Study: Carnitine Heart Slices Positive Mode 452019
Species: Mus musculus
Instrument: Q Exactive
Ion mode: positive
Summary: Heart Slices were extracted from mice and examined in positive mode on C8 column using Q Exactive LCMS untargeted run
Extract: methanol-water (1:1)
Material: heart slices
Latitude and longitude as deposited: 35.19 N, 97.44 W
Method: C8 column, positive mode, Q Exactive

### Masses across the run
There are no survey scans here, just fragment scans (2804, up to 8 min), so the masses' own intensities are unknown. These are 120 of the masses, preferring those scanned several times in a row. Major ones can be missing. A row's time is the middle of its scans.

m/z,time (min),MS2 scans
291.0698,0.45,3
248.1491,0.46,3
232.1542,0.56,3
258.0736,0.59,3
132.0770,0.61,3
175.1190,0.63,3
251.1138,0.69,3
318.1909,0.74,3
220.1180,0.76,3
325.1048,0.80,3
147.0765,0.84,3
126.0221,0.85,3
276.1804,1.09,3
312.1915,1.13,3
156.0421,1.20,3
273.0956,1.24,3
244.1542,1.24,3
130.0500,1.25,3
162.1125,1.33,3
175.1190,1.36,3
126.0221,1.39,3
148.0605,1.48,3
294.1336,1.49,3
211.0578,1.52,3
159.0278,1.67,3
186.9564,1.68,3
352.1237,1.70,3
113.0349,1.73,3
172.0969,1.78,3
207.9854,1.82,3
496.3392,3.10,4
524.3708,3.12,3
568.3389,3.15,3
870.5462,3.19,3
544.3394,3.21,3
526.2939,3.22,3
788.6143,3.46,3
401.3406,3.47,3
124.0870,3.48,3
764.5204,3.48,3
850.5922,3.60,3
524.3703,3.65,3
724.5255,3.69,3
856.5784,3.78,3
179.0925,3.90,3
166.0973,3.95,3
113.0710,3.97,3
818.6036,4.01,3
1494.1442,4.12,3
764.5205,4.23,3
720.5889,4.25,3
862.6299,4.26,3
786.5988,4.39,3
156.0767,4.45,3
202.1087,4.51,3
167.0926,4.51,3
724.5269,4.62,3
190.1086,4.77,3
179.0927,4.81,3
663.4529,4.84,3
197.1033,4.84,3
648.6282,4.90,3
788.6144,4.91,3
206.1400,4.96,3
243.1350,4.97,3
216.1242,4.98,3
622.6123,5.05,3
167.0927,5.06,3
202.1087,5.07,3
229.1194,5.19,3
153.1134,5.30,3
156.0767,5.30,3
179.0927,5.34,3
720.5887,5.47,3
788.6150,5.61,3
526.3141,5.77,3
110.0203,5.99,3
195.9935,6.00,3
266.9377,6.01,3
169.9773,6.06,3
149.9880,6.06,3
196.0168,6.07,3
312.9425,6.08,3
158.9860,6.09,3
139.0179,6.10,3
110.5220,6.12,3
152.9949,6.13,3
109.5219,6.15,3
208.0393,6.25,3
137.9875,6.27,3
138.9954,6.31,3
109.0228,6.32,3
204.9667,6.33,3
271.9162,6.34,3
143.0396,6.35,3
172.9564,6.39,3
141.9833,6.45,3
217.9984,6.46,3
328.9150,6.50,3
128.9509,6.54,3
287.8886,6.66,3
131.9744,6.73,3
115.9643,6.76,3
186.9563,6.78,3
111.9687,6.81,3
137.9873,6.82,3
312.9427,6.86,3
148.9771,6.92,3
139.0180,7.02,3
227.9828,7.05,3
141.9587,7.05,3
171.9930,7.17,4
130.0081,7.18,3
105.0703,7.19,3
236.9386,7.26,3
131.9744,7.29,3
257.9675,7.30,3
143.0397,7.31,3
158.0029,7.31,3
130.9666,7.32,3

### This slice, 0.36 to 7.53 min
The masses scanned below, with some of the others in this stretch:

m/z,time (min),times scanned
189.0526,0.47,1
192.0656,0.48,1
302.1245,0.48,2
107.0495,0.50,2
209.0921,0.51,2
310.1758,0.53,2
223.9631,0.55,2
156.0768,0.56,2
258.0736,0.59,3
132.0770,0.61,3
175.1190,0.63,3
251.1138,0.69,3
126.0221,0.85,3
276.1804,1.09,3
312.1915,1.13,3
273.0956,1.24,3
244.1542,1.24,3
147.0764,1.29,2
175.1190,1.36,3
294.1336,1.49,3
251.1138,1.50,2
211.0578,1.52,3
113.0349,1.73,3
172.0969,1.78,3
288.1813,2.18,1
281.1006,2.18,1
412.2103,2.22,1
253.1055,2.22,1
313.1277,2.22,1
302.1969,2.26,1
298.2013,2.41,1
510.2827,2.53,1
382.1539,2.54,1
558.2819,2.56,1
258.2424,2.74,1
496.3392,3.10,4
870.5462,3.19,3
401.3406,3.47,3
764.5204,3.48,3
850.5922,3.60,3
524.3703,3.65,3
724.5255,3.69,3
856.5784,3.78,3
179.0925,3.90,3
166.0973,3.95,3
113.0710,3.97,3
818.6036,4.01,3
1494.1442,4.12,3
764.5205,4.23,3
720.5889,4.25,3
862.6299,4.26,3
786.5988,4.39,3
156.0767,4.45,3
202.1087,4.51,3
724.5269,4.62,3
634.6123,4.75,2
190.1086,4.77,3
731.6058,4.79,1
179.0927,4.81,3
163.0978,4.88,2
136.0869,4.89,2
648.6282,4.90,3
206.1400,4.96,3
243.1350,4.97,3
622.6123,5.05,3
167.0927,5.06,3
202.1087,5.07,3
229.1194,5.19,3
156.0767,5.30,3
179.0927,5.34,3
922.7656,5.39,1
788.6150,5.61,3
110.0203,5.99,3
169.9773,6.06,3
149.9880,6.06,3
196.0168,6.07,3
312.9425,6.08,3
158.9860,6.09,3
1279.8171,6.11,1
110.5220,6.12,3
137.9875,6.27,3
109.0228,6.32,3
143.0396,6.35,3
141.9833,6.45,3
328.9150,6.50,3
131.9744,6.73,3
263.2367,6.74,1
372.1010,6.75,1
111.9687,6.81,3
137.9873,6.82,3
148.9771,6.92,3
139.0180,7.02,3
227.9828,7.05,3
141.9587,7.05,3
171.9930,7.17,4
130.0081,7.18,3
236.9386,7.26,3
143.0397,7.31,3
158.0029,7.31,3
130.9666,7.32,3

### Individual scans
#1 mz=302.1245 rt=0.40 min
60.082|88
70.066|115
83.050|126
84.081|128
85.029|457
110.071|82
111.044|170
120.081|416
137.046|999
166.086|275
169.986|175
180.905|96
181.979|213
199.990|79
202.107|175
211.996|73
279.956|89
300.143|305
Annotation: Formula candidates: C14H16N5O3+, score 0.66. Top candidate: [M+H]+ of C14H15N5O3. Under C14H16N5O3+: peaks explained: 166.086 C9H12NO2+, 137.046 C5H5N4O+, 120.081 C8H10N+, 111.044 C6H7O2+, 110.071 C5H8N3+, 85.029 C4H5O2+, 84.081 C5H10N+, 83.050 C5H7O+, 70.066 C4H8N+, 60.082 C3H10N+.

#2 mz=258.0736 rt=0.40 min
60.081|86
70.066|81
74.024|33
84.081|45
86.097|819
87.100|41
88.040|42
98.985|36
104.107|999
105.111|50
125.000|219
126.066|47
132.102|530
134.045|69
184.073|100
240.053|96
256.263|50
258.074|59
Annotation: [M+K]+ of C9H17NO5; best candidate, uncertain: pantothenic acid, CC(C)(CO)C(O)C(=O)NCCC(=O)O. This ion alone may not settle the call.
Assigned peaks: m/z 60.081 C3H10N+ | m/z 70.066 C4H8N+ | m/z 84.081 C5H10N+ | m/z 86.097 C5H12N+ | m/z 88.040 C3H6NO2+ | m/z 104.107 C5H14NO+ | m/z 125.000 C4H6KO2+ | m/z 132.102 C6H14NO2+ | m/z 134.045 C4H8NO4+ | m/z 258.074 precursor

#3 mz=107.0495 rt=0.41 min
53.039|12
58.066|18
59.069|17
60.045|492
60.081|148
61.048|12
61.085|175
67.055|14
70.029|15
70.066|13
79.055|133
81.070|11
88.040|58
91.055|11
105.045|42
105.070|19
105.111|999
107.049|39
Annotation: Ion formula probably C7H7O+. Possibly formed in the source. Much of the strong signal is not assigned to this ion.

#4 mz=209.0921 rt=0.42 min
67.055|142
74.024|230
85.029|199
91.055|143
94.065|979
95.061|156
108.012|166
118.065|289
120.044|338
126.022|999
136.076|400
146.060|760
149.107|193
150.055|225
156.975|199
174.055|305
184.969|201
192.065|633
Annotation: Best structure, with high confidence: Kynurenine, Nc1ccccc1C(=O)CC(N)C(=O)O (C10H12N2O3, [M+H]+). Likely class: Organooxygen compounds.
Candidates for C10H12N2O3 [M+H]+, with the chance of each: 94% Kynurenine, Nc1ccccc1C(=O)CC(N)C(=O)O | 6% something else
Assigned peaks: m/z 67.055 C5H7+ | m/z 74.024 C2H4NO2+ | m/z 85.029 C4H5O2+ | m/z 91.055 C7H7+ | m/z 94.065 C6H8N+ (*c1ccccc1N) | m/z 95.061 C5H7N2+ | m/z 118.065 C8H8N+ (loss of C2H5NO3) | m/z 120.044 C7H6NO+ (*C(=O)c1ccccc1N) | m/z 136.076 C8H10NO+ (*CC(=O)c1ccccc1N) | m/z 146.060 C9H8NO+ (loss of CH5NO2) | m/z 150.055 C8H8NO2+ (loss of C2H5NO) | m/z 174.055 C10H8NO2+ (loss of H2O + NH3) | m/z 192.065 C10H10NO3+ (loss of NH3)

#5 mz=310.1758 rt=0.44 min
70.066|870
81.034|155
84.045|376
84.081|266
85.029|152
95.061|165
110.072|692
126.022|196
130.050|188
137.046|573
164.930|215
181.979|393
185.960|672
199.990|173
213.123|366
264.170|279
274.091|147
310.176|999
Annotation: Tentatively Pro-Pro-Pro, O=C(O)C1CCCN1C(=O)C1CCCN1C(=O)C1CCCN1 or a related isomer (C15H23N3O4, [M+H]+).
Assigned peaks: m/z 70.066 C4H8N+ | m/z 81.034 C5H5O+ | m/z 84.045 C4H6NO+ | m/z 84.081 C5H10N+ | m/z 85.029 C4H5O2+ | m/z 95.061 C5H7N2+ | m/z 110.072 C5H8N3+ | m/z 130.050 C5H8NO3+ | m/z 213.123 C10H17N2O3+ (loss of C5H7NO) | m/z 264.170 C14H22N3O2+ (loss of CH2O2) | m/z 310.176 precursor

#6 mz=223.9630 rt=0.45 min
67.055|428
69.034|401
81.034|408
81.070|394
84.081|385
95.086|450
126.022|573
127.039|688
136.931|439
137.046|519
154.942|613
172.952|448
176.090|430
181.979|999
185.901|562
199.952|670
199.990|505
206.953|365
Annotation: Unknown.

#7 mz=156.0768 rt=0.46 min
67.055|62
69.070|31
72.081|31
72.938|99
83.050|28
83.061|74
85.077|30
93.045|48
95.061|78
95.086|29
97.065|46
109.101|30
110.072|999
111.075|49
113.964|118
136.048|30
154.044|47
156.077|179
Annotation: [M+H]+ of C6H9N3O2, probably histidine, NC(Cc1c[nH]cn1)C(=O)O.
Candidates for C6H9N3O2 [M+H]+, with the chance of each: 81% histidine, NC(Cc1c[nH]cn1)C(=O)O | 19% something else
Assigned peaks: m/z 67.055 C5H7+ (loss of CH3N3O2) | m/z 83.061 C4H7N2+ (*Cc1c[nH]cn1) | m/z 93.045 C5H5N2+ (loss of CH5NO2) | m/z 95.061 C5H7N2+ (loss of CH3NO2) | m/z 110.072 C5H8N3+ histidine immonium | m/z 156.077 precursor

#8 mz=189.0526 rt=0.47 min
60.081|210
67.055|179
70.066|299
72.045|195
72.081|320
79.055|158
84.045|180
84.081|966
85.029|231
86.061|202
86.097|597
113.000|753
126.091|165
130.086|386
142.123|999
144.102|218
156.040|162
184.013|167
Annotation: Small ions: 86.061 C4H8NO+, 85.029 C4H5O2+, 84.081 C5H10N+, 84.045 C4H6NO+, 79.055 C6H7+, 72.081 C4H10N+, 72.045 C3H6NO+, 70.066 C4H8N+, 67.055 C5H7+, 60.081 C3H10N+. Commonly read as 85.029 (the acylcarnitine marker), 84.081 (lysine or pipecolate immonium), 84.045 (glutamate or glutamine fragment), though other structures fit.

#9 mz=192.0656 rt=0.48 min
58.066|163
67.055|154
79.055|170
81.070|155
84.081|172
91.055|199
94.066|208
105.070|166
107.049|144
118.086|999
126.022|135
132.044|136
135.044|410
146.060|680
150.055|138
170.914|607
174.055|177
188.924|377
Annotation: Appears at about the same time as scan 4, and the two masses fit one molecule, C10H12N2O3, as [M+H]+ there and [M+H-NH3]+ here. The ion is then C10H10NO3+.

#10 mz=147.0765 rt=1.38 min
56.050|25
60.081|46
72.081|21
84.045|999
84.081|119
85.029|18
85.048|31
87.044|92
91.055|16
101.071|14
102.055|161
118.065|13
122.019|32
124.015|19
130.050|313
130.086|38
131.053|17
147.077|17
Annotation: [M+H]+, C5H10N2O3, O=C(O)C(N)CCC(=N)O, Glutamine [level 2].
Assigned peaks: m/z 56.050 C3H6N+ (loss of C2H5NO3) | m/z 84.045 C4H6NO+ (loss of CH5NO2) | m/z 85.029 C4H5O2+ (loss of CH6N2O) | m/z 101.071 C4H9N2O+ (loss of CH2O2) | m/z 102.055 C4H8NO2+ (loss of CH3NO) | m/z 130.050 C5H8NO3+ (loss of NH3) | m/z 147.077 precursor

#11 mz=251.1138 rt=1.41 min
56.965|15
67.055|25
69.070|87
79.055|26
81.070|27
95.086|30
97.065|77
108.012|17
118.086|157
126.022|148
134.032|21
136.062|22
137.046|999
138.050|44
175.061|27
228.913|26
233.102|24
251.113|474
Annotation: Formula only (level 4): ion C11H15N4O3+; adduct uncertain.
Assigned peaks: m/z 69.070 C5H9+ | m/z 97.065 C6H9O+ | m/z 118.086 C5H12NO2+ | m/z 137.046 C5H5N4O+ | m/z 251.113 precursor

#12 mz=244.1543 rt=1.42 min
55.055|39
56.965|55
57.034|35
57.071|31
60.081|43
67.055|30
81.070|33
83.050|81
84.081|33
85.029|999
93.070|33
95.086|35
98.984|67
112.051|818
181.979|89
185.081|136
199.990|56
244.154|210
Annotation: Level 3: CAR 5:1 | C12H21NO4 | [M+H]+. The chain is known only by its carbons and double bonds.
Assigned peaks: m/z 60.081 C3H10N+ | m/z 83.050 C5H7O+ | m/z 85.029 C4H5O2+ | m/z 185.081 C9H13O4+ (loss of C3H9N) | m/z 244.154 precursor

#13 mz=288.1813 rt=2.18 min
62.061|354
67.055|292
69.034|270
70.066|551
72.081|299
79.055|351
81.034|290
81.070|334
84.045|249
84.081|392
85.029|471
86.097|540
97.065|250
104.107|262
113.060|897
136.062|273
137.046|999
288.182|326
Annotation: Level 3: CAR 7:1;O | C14H25NO5 | [M+H]+. The places of the oxygens and of any double bond are not determined.
Assigned peaks: m/z 62.061 C2H8NO+ | m/z 67.055 C5H7+ | m/z 69.034 C4H5O+ | m/z 70.066 C4H8N+ | m/z 72.081 C4H10N+ | m/z 79.055 C6H7+ | m/z 81.034 C5H5O+ | m/z 81.070 C6H9+ | m/z 84.045 C4H6NO+ | m/z 84.081 C5H10N+ | m/z 85.029 C4H5O2+ | m/z 86.097 C5H12N+ | m/z 97.065 C6H9O+ | m/z 104.107 C5H14NO+ | m/z 113.060 C6H9O2+ | m/z 136.062 C4H10NO4+ | m/z 137.046 C4H9O5+ | m/z 288.182 precursor

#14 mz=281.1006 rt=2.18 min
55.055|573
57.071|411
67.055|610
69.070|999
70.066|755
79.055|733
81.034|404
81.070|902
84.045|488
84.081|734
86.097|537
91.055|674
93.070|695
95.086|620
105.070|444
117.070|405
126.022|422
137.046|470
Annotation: Precursor loses C6H8O6 to 105.070. Small ions: 117.070 C9H9+, 105.070 C8H9+, 95.086 C7H11+, 93.070 C7H9+, 91.055 C7H7+, 86.097 C5H12N+, 84.081 C5H10N+, 84.045 C4H6NO+, 81.070 C6H9+, 81.034 C5H5O+, 79.055 C6H7+, 70.066 C4H8N+, 69.070 C5H9+, 67.055 C5H7+, 57.071 C4H9+, 55.055 C4H7+. Commonly read as 91.055 (benzyl or tropylium), 86.097 (leucine or isoleucine immonium), 84.081 (lysine or pipecolate immonium), though other structures fit.

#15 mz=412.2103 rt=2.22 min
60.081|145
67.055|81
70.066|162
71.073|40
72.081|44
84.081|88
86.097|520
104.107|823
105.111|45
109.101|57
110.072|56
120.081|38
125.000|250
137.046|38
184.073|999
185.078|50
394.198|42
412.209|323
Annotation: A weak lead: LPC 9:1;O, C17H34NO8P, [M+H]+.
Assigned peaks: m/z 60.081 C3H10N+ | m/z 67.055 C5H7+ | m/z 70.066 C4H8N+ | m/z 72.081 C4H10N+ | m/z 84.081 C5H10N+ | m/z 86.097 C5H12N+ | m/z 104.107 C5H14NO+ | m/z 109.101 C8H13+ | m/z 125.000 C2H6O4P+ | m/z 184.073 C5H15NO4P+ | m/z 412.209 precursor

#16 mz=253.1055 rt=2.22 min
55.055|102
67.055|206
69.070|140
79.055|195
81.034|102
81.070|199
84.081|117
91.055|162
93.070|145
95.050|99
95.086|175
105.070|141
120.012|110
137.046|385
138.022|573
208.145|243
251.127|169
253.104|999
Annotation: Small ions: 105.070 C8H9+, 95.086 C7H11+, 95.050 C6H7O+, 93.070 C7H9+, 91.055 C7H7+, 84.081 C5H10N+, 81.070 C6H9+, 81.034 C5H5O+, 79.055 C6H7+, 69.070 C5H9+, 67.055 C5H7+, 55.055 C4H7+. Commonly read as 91.055 (benzyl or tropylium), 84.081 (lysine or pipecolate immonium), though other structures fit.

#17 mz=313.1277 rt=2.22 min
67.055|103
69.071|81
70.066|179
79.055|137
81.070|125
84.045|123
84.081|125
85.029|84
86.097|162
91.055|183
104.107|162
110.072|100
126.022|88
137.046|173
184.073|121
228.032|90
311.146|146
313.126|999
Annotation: Small ions: 110.072 C5H8N3+, 104.107 C5H14NO+, 91.055 C7H7+, 86.097 C5H12N+, 85.029 C4H5O2+, 84.081 C5H10N+, 84.045 C4H6NO+, 81.070 C6H9+, 79.055 C6H7+, 70.066 C4H8N+, 69.071 C5H9+, 67.055 C5H7+. Commonly read as 110.072 (histidine immonium), 104.107 (choline), 91.055 (benzyl or tropylium), though other structures fit.

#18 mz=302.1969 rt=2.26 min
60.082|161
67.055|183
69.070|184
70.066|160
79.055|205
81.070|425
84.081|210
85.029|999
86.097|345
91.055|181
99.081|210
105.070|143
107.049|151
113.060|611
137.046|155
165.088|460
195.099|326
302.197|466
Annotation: CAR 8:1;O, C15H27NO5, [M+H]+; acylcarnitine by its class-specific fragments.
Assigned peaks: m/z 60.082 C3H10N+ | m/z 67.055 C5H7+ | m/z 69.070 C5H9+ | m/z 70.066 C4H8N+ | m/z 79.055 C6H7+ | m/z 81.070 C6H9+ | m/z 84.081 C5H10N+ | m/z 85.029 C4H5O2+ | m/z 86.097 C5H12N+ | m/z 91.055 C7H7+ | m/z 99.081 C6H11O+ | m/z 105.070 C8H9+ | m/z 107.049 C7H7O+ | m/z 113.060 C6H9O2+ | m/z 302.197 precursor

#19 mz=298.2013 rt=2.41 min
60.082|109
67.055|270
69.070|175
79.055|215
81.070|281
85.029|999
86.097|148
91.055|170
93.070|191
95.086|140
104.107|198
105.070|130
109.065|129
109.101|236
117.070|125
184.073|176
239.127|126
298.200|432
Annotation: Ion formula probably C16H28NO4+.
Assigned peaks: m/z 60.082 C3H10N+ | m/z 67.055 C5H7+ | m/z 69.070 C5H9+ | m/z 79.055 C6H7+ | m/z 81.070 C6H9+ | m/z 85.029 C4H5O2+ | m/z 86.097 C5H12N+ | m/z 91.055 C7H7+ | m/z 93.070 C7H9+ | m/z 95.086 C7H11+ | m/z 104.107 C5H14NO+ | m/z 105.070 C8H9+ | m/z 109.065 C7H9O+ | m/z 109.101 C8H13+ | m/z 117.070 C9H9+ | m/z 298.200 precursor

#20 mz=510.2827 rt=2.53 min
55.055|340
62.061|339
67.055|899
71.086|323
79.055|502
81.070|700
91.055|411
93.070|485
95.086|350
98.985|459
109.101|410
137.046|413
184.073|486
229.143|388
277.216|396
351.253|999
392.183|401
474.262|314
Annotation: Ion formula probably C23H45NO9P+. This ion alone may not settle the call.
Assigned peaks: m/z 55.055 C4H7+ | m/z 62.061 C2H8NO+ | m/z 67.055 C5H7+ | m/z 71.086 C5H11+ | m/z 79.055 C6H7+ | m/z 81.070 C6H9+ | m/z 91.055 C7H7+ | m/z 93.070 C7H9+ | m/z 95.086 C7H11+ | m/z 98.985 H4O4P+ | m/z 109.101 C8H13+ | m/z 137.046 C4H9O5+ | m/z 184.073 C5H15NO4P+ | m/z 229.143 C12H21O4+ | m/z 277.216 C18H29O2+ | m/z 351.253 C21H35O4+ | m/z 474.262 C23H41NO7P+ (loss of 2 H2O)

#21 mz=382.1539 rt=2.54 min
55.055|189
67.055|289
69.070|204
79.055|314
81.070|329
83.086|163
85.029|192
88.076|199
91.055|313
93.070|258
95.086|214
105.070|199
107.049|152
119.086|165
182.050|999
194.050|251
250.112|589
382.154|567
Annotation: [M+H]+ of C16H23N5O4S, probably CSc1nc(NCC=C(C)C)c2ncn(C3OC(CO)C(O)C3O)c2n1. Likely class: Purine nucleosides.
Candidates for C16H23N5O4S [M+H]+, with the chance of each: 76% CSc1nc(NCC=C(C)C)c2ncn(C3OC(CO)C(O)C3O)c2n1 | 24% something else
Assigned peaks: m/z 55.055 C4H7+ (*C=C(C)C) | m/z 67.055 C5H7+ | m/z 69.070 C5H9+ (*CC=C(C)C) | m/z 79.055 C6H7+ | m/z 81.070 C6H9+ | m/z 83.086 C6H11+ | m/z 85.029 C4H5O2+ | m/z 88.076 C4H10NO+ | m/z 91.055 C7H7+ | m/z 93.070 C7H9+ | m/z 95.086 C7H11+ | m/z 105.070 C8H9+ | m/z 107.049 C7H7O+ | m/z 119.086 C9H11+ | m/z 194.050 C7H8N5S+ | m/z 382.154 precursor

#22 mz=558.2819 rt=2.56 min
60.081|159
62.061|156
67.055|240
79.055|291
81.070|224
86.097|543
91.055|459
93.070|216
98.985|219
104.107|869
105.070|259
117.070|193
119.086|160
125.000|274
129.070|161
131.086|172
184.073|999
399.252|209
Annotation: Formula candidates: C27H45NO9P+, score 0.66. Top candidate: [M+H]+ of C27H44NO9P. Under C27H45NO9P+: assigned product ions: 184.073 C5H15NO4P+, 131.086 C10H11+, 129.070 C10H9+, 125.000 C2H6O4P+, 119.086 C9H11+, 117.070 C9H9+, 105.070 C8H9+, 104.107 C5H14NO+, 98.985 H4O4P+, 93.070 C7H9+, 91.055 C7H7+, 86.097 C5H12N+, 81.070 C6H9+, 79.055 C6H7+, 67.055 C5H7+, 62.061 C2H8NO+, 60.081 C3H10N+.

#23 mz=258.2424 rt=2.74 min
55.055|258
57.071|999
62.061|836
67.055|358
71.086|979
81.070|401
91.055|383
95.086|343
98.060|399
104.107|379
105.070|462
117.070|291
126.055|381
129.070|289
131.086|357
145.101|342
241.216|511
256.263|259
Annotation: Lipid: NAE 13:0 (C15H31NO2, [M+H]+). Branching and the place of the chain on the backbone are not determined.
Assigned peaks: m/z 55.055 C4H7+ | m/z 57.071 C4H9+ | m/z 62.061 C2H8NO+ | m/z 67.055 C5H7+ | m/z 71.086 C5H11+ | m/z 81.070 C6H9+ | m/z 91.055 C7H7+ | m/z 95.086 C7H11+ | m/z 98.060 C5H8NO+ | m/z 105.070 C8H9+ | m/z 241.216 C15H29O2+ (loss of NH3)

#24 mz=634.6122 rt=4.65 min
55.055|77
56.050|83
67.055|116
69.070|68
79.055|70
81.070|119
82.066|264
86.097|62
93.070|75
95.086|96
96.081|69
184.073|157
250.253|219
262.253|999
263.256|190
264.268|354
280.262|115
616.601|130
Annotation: ceramide; Cer 41:2;O2; C41H79NO3; [M+H]+. Only the total of carbons and double bonds is known.
Assigned peaks: m/z 55.055 C4H7+ | m/z 56.050 C3H6N+ | m/z 67.055 C5H7+ | m/z 69.070 C5H9+ | m/z 79.055 C6H7+ | m/z 81.070 C6H9+ | m/z 82.066 C5H8N+ | m/z 93.070 C7H9+ | m/z 95.086 C7H11+ | m/z 96.081 C6H10N+ | m/z 250.253 C17H32N+

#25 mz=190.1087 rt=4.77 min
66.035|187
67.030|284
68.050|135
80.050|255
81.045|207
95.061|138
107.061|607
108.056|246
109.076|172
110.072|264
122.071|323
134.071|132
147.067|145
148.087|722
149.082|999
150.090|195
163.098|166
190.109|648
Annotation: Ion formula C9H12N5+; adduct and structure open.
Assigned peaks: m/z 66.035 C4H4N+ | m/z 67.030 C3H3N2+ | m/z 68.050 C4H6N+ | m/z 80.050 C5H6N+ | m/z 81.045 C4H5N2+ | m/z 95.061 C5H7N2+ (loss of C4H5N3) | m/z 107.061 C6H7N2+ (loss of C3H5N3) | m/z 108.056 C5H6N3+ (loss of C4H6N2) | m/z 109.076 C6H9N2+ (loss of C3H3N3) | m/z 110.072 C5H8N3+ (loss of C4H4N2) | m/z 122.071 C6H8N3+ (loss of C3H4N2) | m/z 134.071 C7H8N3+ (loss of C2H4N2) | m/z 147.067 C7H7N4+ (loss of C2H5N) | m/z 148.087 C8H10N3+ (loss of CH2N2) | m/z 149.082 C7H9N4+ (loss of C2H3N) | m/z 163.098 C8H11N4+ (loss of HCN) | m/z 190.109 precursor

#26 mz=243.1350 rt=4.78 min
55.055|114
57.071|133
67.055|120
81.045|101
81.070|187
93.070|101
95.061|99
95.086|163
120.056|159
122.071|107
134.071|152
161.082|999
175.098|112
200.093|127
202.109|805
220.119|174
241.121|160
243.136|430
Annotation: Ion formula C12H15N6+; adduct and structure open. This ion alone may not settle the call.
Assigned peaks: m/z 55.055 C4H7+ | m/z 57.071 C4H9+ | m/z 67.055 C5H7+ | m/z 81.045 C4H5N2+ | m/z 81.070 C6H9+ | m/z 93.070 C7H9+ | m/z 95.061 C5H7N2+ | m/z 95.086 C7H11+ | m/z 120.056 C6H6N3+ | m/z 122.071 C6H8N3+ | m/z 134.071 C7H8N3+ | m/z 161.082 C8H9N4+ (loss of C4H6N2) | m/z 175.098 C9H11N4+ (loss of C3H4N2) | m/z 200.093 C10H10N5+ (loss of C2H5N) | m/z 202.109 C10H12N5+ (loss of C2H3N) | m/z 243.136 precursor

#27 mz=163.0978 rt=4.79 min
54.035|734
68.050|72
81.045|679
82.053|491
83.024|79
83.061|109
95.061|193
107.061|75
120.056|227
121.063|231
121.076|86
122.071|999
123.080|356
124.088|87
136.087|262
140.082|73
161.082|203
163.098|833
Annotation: Ion formula C8H11N4+; adduct and structure open.
Assigned peaks: m/z 54.035 C3H4N+ | m/z 68.050 C4H6N+ (loss of C4H5N3) | m/z 81.045 C4H5N2+ (loss of C4H6N2) | m/z 83.061 C4H7N2+ (loss of C4H4N2) | m/z 95.061 C5H7N2+ (loss of C3H4N2) | m/z 107.061 C6H7N2+ (loss of C2H4N2) | m/z 120.056 C6H6N3+ (loss of C2H5N) | m/z 121.063 C6H7N3+• | m/z 121.076 C7H9N2+ (loss of CH2N2) | m/z 122.071 C6H8N3+ (loss of C2H3N) | m/z 123.080 C6H9N3+• | m/z 124.088 C6H10N3+ (loss of C2HN) | m/z 136.087 C7H10N3+ (loss of HCN) | m/z 163.098 precursor

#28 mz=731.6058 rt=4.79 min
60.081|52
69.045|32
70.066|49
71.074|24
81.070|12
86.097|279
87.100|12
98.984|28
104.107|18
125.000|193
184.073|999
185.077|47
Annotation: [M+H]+ of SM 36:1;O2, C41H83N2O6P (rule-based lipid annotation). Sum composition; the individual chains are not resolved.
Assigned peaks: m/z 60.081 C3H10N+ | m/z 70.066 C4H8N+ | m/z 86.097 C5H12N+ | m/z 125.000 C2H6O4P+ | m/z 184.073 C5H15NO4P+

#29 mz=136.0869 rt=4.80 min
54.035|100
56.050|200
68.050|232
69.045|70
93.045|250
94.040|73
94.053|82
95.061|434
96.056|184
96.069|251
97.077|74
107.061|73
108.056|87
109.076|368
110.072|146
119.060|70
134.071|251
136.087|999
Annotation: Ion formula C7H10N3+; adduct and structure open.
Assigned peaks: m/z 54.035 C3H4N+ (loss of C4H6N2) | m/z 56.050 C3H6N+ (loss of C4H4N2) | m/z 68.050 C4H6N+ (loss of C3H4N2) | m/z 69.045 C3H5N2+ (loss of C4H5N) | m/z 93.045 C5H5N2+ (loss of C2H5N) | m/z 94.040 C4H4N3+ (loss of C3H6) | m/z 94.053 C5H6N2+• | m/z 95.061 C5H7N2+ (loss of C2H3N) | m/z 96.056 C4H6N3+ (loss of C3H4) | m/z 97.077 C5H9N2+ (loss of C2HN) | m/z 107.061 C6H7N2+ (loss of CH3N) | m/z 108.056 C5H6N3+ (loss of C2H4) | m/z 109.076 C6H9N2+ (loss of HCN) | m/z 110.072 C5H8N3+ (loss of C2H2) | m/z 119.060 C7H7N2+ (loss of NH3) | m/z 136.087 precursor

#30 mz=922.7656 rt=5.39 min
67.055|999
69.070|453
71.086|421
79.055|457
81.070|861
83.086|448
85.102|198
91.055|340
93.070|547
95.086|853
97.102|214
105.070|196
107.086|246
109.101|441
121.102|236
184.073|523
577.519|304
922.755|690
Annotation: Small ions: 121.102 C9H13+, 109.101 C8H13+, 107.086 C8H11+, 105.070 C8H9+, 97.102 C7H13+, 95.086 C7H11+, 93.070 C7H9+, 91.055 C7H7+, 85.102 C6H13+, 83.086 C6H11+, 81.070 C6H9+, 79.055 C6H7+, 71.086 C5H11+, 69.070 C5H9+, 67.055 C5H7+. Commonly read as 91.055 (benzyl or tropylium), though other structures fit.

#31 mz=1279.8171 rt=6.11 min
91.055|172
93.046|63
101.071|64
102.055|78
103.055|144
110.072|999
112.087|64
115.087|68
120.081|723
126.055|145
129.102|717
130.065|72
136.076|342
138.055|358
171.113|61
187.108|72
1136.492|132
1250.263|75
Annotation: Small ions: 130.065 C9H8N+, 120.081 C8H10N+, 115.087 C5H11N2O+, 112.087 C5H10N3+, 110.072 C5H8N3+, 103.055 C8H7+, 102.055 C4H8NO2+, 101.071 C4H9N2O+, 93.046 C5H5N2+, 91.055 C7H7+. Commonly read as 120.081 (phenylalanine immonium), 110.072 (histidine immonium), 91.055 (benzyl or tropylium), though other structures fit.

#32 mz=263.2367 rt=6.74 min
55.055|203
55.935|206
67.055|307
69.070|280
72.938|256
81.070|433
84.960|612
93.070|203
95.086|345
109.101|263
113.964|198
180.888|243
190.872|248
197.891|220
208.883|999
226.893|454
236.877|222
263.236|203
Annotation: Ion formula C18H31O+; adduct and structure open.

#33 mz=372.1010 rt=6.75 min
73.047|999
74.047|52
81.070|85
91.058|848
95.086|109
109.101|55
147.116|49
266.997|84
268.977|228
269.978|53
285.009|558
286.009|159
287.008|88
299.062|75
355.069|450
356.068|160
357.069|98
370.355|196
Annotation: Likely siloxane background ion.

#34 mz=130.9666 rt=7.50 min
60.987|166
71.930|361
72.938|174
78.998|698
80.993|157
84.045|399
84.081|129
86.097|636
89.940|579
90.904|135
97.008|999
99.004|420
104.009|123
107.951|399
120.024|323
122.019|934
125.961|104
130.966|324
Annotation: Reads as iron adduct ion (FeC2H5NO2+). A better scan would help confirm this.

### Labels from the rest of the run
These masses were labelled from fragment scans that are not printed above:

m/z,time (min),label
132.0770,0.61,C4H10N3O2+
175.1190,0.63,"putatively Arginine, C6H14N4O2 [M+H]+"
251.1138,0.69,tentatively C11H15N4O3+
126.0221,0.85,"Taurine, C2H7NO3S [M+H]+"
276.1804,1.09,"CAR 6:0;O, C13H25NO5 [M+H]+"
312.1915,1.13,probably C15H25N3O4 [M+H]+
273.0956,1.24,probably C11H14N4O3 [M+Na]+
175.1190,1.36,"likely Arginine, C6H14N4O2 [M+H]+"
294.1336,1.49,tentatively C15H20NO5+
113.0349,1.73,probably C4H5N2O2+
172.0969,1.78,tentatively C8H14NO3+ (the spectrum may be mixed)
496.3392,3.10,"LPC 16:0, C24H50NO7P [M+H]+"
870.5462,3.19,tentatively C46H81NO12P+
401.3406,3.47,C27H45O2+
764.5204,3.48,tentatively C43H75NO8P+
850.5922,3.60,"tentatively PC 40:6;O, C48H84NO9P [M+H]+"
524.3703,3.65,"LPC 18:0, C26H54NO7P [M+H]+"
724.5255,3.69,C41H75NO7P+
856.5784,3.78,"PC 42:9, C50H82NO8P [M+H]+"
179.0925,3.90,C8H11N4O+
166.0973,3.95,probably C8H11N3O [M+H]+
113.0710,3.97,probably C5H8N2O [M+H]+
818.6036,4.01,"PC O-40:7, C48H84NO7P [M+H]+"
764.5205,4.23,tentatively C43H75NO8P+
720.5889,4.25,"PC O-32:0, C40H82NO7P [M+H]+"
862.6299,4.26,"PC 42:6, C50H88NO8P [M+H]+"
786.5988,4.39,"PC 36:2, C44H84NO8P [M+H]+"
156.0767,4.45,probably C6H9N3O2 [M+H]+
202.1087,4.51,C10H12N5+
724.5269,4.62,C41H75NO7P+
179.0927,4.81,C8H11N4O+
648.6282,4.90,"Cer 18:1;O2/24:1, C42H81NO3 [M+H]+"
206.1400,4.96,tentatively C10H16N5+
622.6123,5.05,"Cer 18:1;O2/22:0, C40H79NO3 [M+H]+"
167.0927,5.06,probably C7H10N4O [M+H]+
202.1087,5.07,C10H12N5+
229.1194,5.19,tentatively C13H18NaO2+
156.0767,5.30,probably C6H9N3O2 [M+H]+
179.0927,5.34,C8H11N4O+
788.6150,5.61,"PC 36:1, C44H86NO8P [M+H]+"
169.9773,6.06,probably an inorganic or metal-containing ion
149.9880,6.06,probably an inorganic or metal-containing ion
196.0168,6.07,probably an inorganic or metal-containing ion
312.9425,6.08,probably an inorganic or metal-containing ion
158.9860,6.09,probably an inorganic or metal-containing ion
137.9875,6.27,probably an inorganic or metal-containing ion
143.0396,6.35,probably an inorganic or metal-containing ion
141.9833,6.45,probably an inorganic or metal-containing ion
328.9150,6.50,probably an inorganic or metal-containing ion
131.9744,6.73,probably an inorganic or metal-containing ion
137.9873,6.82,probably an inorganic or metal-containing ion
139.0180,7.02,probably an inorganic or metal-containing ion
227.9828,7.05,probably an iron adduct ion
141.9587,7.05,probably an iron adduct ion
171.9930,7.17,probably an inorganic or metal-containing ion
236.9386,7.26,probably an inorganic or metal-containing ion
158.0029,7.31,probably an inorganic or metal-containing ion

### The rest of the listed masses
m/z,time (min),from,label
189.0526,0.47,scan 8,unknown
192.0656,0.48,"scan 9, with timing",probably [M+H-NH3]+ of the molecule that gives 209.0921 (Kynurenine)
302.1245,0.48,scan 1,unknown
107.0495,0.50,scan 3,tentatively C7H7O+ (the spectrum may be mixed)
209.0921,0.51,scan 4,"Kynurenine, C10H12N2O3 [M+H]+"
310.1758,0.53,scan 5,"tentatively Pro-Pro-Pro or an isomer, C15H23N3O4 [M+H]+"
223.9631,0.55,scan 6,unknown
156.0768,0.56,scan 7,"likely histidine, C6H9N3O2 [M+H]+"
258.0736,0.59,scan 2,"tentatively pantothenic acid, C9H17NO5 [M+K]+"
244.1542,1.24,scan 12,"CAR 5:1, C12H21NO4 [M+H]+"
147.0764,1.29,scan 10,"putatively Glutamine, C5H10N2O3 [M+H]+"
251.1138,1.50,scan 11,C11H15N4O3+
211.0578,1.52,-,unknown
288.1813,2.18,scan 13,"CAR 7:1;O, C14H25NO5 [M+H]+"
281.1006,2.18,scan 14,unknown
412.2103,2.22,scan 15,"tentatively LPC 9:1;O, C17H34NO8P [M+H]+"
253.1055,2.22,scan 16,unknown
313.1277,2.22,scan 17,unknown
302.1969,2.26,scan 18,"CAR 8:1;O, C15H27NO5 [M+H]+"
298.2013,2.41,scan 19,tentatively C16H28NO4+
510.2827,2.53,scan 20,tentatively C23H45NO9P+
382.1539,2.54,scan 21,"likely CSc1nc(NCC=C(C)C)c2ncn(C3OC(CO)C(O)C3O)c2n1, C16H23N5O4S [M+H]+"
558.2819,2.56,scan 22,unknown
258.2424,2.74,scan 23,"NAE 13:0, C15H31NO2 [M+H]+"
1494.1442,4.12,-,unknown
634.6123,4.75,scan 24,"Cer 41:2;O2, C41H79NO3 [M+H]+"
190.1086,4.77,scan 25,C9H12N5+
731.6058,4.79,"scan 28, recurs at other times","SM 36:1;O2, C41H83N2O6P [M+H]+ (perhaps background, or a peak's tail)"
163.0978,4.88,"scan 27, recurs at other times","C8H11N4+ (perhaps background, or a peak's tail)"
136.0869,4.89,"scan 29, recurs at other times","C7H10N3+ (perhaps background, or a peak's tail)"
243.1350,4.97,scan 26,probably C12H15N6+
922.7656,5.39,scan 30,unknown
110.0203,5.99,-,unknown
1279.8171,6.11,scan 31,unknown
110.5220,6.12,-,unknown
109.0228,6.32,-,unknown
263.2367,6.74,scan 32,probably C18H31O+
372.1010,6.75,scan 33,probably a siloxane background ion
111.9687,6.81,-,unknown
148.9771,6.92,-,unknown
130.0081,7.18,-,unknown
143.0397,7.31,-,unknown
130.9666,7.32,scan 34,probably an iron adduct ion

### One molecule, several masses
- At 0.51 min, 2 masses probably come from one molecule, Kynurenine (C10H12N2O3): 209.0921 [M+H]+ and 192.0656 [M+H-NH3]+.